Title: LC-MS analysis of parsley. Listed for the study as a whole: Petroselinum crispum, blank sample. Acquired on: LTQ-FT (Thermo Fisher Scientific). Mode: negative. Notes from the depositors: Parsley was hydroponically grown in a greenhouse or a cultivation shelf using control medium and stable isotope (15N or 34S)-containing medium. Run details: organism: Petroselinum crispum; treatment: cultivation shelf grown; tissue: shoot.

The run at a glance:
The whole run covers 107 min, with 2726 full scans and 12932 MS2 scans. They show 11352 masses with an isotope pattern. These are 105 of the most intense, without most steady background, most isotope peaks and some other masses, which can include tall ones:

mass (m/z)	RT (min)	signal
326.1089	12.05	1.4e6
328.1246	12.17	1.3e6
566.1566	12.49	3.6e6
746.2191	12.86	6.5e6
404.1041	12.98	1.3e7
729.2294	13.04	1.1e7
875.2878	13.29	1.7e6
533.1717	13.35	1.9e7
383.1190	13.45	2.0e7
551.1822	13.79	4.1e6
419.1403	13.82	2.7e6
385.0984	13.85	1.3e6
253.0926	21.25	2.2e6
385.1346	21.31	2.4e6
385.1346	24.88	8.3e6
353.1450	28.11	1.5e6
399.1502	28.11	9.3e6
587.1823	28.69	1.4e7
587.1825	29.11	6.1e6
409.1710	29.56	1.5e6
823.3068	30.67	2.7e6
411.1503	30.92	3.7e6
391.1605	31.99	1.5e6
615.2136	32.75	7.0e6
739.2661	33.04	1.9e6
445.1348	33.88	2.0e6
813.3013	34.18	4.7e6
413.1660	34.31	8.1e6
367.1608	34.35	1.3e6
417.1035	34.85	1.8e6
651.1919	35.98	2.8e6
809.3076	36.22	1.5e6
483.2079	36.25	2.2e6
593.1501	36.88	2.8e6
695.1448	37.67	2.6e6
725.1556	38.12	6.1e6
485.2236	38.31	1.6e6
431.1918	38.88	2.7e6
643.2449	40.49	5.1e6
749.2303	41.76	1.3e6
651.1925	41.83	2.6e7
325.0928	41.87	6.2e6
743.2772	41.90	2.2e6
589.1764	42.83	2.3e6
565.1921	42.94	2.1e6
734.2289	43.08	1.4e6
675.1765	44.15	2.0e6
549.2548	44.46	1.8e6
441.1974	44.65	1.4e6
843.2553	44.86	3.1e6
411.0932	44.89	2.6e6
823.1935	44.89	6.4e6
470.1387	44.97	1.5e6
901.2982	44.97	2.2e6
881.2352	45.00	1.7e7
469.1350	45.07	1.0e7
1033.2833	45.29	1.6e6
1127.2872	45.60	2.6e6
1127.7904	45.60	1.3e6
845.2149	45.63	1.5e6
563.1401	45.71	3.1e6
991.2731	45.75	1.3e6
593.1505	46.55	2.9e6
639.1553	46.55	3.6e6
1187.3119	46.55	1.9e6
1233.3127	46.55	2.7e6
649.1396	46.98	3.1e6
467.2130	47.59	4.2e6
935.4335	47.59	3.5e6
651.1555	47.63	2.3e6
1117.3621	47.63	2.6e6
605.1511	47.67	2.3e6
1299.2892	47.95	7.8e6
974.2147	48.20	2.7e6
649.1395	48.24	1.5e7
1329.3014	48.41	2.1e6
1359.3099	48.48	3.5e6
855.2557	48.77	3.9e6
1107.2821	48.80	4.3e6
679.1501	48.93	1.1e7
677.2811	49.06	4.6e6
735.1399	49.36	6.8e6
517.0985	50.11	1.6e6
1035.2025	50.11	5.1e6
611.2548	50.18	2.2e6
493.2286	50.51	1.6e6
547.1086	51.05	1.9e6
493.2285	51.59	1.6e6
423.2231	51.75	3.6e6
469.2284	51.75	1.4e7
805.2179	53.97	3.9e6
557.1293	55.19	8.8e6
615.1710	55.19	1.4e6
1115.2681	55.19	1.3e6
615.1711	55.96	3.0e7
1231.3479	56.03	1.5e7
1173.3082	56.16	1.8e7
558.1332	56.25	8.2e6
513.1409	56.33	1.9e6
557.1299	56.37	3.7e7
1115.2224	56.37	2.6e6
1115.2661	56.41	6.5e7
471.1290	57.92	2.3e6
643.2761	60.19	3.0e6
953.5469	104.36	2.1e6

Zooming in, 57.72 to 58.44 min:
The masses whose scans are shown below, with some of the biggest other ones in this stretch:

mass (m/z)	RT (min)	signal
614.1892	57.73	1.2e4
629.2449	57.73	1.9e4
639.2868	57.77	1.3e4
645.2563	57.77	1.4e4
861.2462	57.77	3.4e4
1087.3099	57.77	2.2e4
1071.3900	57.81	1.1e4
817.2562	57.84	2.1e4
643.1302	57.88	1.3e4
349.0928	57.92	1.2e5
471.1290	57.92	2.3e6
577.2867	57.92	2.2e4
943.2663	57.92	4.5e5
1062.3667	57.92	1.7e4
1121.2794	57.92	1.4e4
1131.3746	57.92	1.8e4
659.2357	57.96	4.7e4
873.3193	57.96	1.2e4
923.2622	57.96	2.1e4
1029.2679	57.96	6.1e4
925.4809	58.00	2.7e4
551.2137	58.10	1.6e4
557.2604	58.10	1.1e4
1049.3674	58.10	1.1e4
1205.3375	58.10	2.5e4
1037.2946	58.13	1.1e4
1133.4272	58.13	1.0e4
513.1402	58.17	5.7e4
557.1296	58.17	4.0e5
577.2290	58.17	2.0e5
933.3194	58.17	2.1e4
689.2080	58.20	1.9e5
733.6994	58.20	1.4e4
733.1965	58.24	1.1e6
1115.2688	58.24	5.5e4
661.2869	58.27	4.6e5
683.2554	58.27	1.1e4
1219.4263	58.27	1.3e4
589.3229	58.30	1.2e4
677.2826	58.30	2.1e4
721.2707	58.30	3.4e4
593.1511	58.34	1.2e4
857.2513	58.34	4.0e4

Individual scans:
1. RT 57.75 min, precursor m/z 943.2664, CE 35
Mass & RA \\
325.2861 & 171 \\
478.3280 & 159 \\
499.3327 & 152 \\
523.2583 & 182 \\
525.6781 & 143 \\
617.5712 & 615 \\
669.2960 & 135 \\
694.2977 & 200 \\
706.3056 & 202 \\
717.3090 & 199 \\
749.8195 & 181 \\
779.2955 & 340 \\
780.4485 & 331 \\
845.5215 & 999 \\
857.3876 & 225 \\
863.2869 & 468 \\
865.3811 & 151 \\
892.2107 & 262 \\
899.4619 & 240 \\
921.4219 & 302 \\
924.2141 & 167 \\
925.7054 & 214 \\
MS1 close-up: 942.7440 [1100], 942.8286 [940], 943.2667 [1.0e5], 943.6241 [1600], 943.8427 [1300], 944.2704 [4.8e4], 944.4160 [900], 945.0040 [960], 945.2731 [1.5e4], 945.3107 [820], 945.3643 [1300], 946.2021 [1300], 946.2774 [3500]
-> Best ion formula, uncertain: C48H47O20-. This scan alone may not settle the call. Much of the strong signal is not assigned to this ion.

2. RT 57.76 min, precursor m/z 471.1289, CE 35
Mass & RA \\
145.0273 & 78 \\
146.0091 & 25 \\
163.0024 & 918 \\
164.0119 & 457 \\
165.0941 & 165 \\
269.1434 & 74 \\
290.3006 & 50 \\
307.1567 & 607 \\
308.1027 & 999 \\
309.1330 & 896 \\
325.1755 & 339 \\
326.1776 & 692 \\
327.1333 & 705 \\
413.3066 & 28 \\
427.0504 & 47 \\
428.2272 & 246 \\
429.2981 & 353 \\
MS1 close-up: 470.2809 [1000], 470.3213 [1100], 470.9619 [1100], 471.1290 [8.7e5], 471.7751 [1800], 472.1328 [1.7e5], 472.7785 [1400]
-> The ion is C24H23O10-. This scan alone may not settle the call.

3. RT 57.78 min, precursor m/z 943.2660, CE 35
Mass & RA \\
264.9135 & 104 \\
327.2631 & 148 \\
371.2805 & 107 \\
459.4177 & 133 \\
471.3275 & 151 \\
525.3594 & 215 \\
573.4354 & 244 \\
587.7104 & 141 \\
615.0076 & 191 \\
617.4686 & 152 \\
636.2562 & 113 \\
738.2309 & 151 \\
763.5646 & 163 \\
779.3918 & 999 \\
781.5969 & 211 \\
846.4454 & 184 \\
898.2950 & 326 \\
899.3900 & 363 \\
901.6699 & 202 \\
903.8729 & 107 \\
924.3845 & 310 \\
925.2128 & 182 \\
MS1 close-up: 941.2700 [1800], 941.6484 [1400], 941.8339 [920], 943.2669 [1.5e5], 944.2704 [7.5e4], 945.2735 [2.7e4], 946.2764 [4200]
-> Best ion formula, uncertain: C48H47O20-. Much of the strong signal is not assigned to this ion.

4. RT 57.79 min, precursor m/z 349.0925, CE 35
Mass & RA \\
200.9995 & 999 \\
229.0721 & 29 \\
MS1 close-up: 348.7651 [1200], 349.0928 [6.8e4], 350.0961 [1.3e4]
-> Best ion formula, uncertain: C17H17O8-. This scan alone may not settle the call.

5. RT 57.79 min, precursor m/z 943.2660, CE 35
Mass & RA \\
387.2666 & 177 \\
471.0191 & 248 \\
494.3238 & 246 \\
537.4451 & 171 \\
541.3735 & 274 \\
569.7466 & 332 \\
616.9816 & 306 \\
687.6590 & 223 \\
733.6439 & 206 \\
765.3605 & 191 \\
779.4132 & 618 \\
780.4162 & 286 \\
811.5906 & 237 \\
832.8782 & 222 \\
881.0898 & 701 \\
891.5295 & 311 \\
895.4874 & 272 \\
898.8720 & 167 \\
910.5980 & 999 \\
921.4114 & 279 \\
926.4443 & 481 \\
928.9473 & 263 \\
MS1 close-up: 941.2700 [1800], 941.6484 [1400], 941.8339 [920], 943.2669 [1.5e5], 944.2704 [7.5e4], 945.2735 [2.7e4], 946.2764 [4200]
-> Best ion formula, uncertain: C48H47O20-. Much of the strong signal is not assigned to this ion.

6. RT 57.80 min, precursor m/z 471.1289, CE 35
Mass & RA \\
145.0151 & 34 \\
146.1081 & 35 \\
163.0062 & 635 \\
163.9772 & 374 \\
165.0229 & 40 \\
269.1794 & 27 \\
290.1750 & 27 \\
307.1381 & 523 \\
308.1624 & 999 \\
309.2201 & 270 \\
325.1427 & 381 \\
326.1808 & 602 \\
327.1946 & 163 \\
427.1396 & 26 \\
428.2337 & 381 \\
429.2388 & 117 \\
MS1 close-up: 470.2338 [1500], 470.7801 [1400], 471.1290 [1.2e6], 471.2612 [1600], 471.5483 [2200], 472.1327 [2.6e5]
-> The ion is C24H23O10-. This scan alone may not settle the call. Much of the strong signal is not assigned to this ion.

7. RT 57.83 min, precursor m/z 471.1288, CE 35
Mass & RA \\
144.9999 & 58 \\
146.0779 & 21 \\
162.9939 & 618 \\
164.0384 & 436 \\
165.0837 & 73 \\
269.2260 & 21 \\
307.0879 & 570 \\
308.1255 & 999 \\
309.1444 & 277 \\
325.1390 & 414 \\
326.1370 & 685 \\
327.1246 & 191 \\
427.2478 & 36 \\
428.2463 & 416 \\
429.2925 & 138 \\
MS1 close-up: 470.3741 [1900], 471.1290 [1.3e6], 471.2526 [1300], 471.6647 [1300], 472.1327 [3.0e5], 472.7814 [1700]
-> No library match. Formula candidates: C23H21F2N4O3S-, score 0.23.

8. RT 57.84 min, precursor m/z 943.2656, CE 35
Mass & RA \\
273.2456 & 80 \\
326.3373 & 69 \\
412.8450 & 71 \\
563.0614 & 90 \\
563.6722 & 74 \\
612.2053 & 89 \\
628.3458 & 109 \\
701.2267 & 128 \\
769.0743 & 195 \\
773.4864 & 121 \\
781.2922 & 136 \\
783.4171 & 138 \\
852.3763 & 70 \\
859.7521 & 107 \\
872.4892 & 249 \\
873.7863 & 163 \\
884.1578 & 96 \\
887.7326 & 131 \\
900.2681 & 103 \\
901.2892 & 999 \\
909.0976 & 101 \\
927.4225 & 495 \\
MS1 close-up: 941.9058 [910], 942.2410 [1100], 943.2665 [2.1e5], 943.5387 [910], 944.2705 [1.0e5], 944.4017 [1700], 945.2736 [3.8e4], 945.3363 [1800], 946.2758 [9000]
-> Best ion formula, uncertain: C48H47O20-. This scan alone may not settle the call. Much of the strong signal is not assigned to this ion.

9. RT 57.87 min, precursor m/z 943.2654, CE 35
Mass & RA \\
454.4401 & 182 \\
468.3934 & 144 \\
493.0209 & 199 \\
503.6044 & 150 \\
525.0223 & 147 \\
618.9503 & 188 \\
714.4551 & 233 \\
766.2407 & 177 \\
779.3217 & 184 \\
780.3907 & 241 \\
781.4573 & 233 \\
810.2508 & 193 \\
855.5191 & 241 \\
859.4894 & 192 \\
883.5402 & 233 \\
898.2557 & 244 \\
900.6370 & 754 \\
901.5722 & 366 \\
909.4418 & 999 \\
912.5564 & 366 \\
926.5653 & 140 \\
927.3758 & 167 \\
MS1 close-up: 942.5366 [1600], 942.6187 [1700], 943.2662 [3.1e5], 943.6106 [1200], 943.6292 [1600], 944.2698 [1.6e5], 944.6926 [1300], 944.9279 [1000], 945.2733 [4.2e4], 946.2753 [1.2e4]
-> Best ion formula, uncertain: C48H47O20-. This scan alone may not settle the call. Much of the strong signal is not assigned to this ion.

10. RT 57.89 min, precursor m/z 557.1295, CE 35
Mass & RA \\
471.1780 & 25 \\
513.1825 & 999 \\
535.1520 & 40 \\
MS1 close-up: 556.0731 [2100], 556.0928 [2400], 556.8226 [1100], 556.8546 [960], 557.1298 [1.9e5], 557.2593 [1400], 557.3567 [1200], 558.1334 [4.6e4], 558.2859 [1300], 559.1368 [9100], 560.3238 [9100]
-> Best ion formula, uncertain: C27H25O13-. This scan alone may not settle the call. Much of the strong signal is not assigned to this ion.

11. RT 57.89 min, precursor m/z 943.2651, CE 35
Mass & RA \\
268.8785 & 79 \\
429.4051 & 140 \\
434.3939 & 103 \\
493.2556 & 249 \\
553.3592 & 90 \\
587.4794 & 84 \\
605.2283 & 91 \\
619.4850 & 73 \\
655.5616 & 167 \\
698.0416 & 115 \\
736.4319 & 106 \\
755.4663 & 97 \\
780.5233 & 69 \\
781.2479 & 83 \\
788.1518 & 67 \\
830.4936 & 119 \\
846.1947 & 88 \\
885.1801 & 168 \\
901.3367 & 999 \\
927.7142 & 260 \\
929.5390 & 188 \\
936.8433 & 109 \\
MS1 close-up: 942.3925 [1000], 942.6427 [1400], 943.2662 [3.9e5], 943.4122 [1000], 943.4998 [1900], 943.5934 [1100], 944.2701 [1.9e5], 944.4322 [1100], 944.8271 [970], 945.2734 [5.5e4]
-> Best ion formula, uncertain: C48H47O20-. This scan alone may not settle the call. Much of the strong signal is not assigned to this ion.

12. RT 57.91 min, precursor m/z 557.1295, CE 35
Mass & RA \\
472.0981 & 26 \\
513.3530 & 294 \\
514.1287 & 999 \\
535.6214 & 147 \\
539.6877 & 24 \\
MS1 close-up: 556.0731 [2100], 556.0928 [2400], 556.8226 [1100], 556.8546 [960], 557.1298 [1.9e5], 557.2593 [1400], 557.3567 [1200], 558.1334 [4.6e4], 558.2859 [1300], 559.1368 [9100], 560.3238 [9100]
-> Best ion formula, uncertain: C27H25O13-. This scan alone may not settle the call. Much of the strong signal is not assigned to this ion.

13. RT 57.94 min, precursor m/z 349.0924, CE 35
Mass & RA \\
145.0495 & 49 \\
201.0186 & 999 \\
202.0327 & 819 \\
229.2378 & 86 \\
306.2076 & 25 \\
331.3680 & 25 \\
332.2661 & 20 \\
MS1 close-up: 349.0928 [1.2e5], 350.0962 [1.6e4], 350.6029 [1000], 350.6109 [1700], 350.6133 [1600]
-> Best ion formula, uncertain: C17H17O8-. Estimated probability 0.81.
Possible structures for C16H16O6 [M+HCOO]- (probability): Heraclenol, CC(C)(O)C(O)COc1c2occc2cc2ccc(=O)oc12, p=45% | Oxypeucedanin, CC(C)(O)C(O)COc1c2ccoc2cc2oc(=O)ccc12, p=13% | none of these, p=42%

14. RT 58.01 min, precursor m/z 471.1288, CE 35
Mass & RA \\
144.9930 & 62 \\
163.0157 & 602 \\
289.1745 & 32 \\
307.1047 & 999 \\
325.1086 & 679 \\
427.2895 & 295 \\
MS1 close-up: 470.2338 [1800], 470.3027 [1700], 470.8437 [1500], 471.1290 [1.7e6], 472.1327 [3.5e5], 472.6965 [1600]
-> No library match. Formula candidates: C16H29N2O10P2-, score 0.10.

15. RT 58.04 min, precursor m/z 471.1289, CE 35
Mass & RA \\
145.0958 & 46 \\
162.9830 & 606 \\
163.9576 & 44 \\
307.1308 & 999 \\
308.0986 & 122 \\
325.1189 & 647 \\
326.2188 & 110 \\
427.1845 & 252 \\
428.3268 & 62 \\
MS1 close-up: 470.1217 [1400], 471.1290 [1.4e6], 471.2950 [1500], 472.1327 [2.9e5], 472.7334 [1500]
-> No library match. Formula candidates: C16H29N2O10P2-, score 0.19.

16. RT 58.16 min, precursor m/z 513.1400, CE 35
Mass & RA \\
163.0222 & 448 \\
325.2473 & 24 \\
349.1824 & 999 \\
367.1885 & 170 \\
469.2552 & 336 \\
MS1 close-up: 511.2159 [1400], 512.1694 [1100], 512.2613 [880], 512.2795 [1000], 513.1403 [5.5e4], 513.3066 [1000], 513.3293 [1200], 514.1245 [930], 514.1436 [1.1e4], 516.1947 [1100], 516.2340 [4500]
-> Likely formula C26H26O11 ([M-H]-, ion C26H25O11-). This scan alone may not settle the call. Estimated probability 0.91.

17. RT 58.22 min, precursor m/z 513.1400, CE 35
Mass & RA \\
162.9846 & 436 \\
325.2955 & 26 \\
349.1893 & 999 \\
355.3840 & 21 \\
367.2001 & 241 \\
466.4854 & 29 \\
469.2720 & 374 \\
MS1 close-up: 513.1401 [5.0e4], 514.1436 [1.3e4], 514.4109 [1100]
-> The ion is C26H25O11-. This scan alone may not settle the call. Much of the strong signal is not assigned to this ion.

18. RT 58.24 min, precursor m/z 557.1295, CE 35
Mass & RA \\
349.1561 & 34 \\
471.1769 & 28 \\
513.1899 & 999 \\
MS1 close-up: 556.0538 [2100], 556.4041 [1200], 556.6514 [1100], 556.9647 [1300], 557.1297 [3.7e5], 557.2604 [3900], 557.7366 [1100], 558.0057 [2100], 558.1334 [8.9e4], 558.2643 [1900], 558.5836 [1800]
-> Best ion formula, uncertain: C27H25O13-. This scan alone may not settle the call. Much of the strong signal is not assigned to this ion.

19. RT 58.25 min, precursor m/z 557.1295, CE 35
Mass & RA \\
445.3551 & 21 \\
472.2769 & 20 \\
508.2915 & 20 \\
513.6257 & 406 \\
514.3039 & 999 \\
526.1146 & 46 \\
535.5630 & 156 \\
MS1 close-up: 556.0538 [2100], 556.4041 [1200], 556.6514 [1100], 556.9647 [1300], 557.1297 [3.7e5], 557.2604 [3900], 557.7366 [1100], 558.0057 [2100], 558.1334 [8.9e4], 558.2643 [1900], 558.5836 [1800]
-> Best ion formula, uncertain: C27H25O13-. This scan alone may not settle the call. Much of the strong signal is not assigned to this ion.

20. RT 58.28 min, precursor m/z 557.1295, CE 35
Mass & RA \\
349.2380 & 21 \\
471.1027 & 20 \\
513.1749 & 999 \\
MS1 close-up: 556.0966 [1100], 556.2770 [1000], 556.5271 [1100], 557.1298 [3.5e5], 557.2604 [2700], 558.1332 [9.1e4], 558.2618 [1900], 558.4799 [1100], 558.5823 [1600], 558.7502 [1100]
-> Best ion formula, uncertain: C27H25O13-. This scan alone may not settle the call. Much of the strong signal is not assigned to this ion.

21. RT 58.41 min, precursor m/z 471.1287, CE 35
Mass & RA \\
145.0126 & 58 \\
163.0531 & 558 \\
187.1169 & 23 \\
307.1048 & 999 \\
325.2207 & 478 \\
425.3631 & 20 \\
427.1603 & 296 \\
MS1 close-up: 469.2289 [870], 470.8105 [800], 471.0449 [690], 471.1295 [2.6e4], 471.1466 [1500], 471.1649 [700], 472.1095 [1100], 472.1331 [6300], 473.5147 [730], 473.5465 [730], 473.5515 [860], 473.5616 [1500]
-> The ion is C24H23O10-. This scan alone may not settle the call. Much of the strong signal is not assigned to this ion.

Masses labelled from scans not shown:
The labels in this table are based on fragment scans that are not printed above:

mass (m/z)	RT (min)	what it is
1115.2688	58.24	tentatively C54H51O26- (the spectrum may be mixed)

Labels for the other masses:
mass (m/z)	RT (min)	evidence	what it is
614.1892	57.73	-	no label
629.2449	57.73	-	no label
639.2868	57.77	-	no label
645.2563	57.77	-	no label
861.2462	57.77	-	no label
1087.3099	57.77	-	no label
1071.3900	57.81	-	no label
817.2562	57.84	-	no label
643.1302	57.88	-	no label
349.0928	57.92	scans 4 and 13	tentatively C17H17O8-
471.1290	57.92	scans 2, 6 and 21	probably C24H23O10-
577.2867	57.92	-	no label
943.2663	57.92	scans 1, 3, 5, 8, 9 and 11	tentatively C48H47O20- (the spectrum may be mixed)
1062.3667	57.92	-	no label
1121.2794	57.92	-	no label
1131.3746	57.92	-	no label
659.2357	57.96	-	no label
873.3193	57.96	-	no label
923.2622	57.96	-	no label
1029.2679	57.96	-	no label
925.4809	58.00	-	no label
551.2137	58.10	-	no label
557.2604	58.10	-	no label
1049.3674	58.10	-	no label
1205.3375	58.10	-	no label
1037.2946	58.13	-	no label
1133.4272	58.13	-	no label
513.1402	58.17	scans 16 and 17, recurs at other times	probably C26H26O11 [M-H]- (perhaps background, or a peak's tail)
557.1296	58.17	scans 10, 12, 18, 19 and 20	tentatively C27H25O13- (the spectrum may be mixed)
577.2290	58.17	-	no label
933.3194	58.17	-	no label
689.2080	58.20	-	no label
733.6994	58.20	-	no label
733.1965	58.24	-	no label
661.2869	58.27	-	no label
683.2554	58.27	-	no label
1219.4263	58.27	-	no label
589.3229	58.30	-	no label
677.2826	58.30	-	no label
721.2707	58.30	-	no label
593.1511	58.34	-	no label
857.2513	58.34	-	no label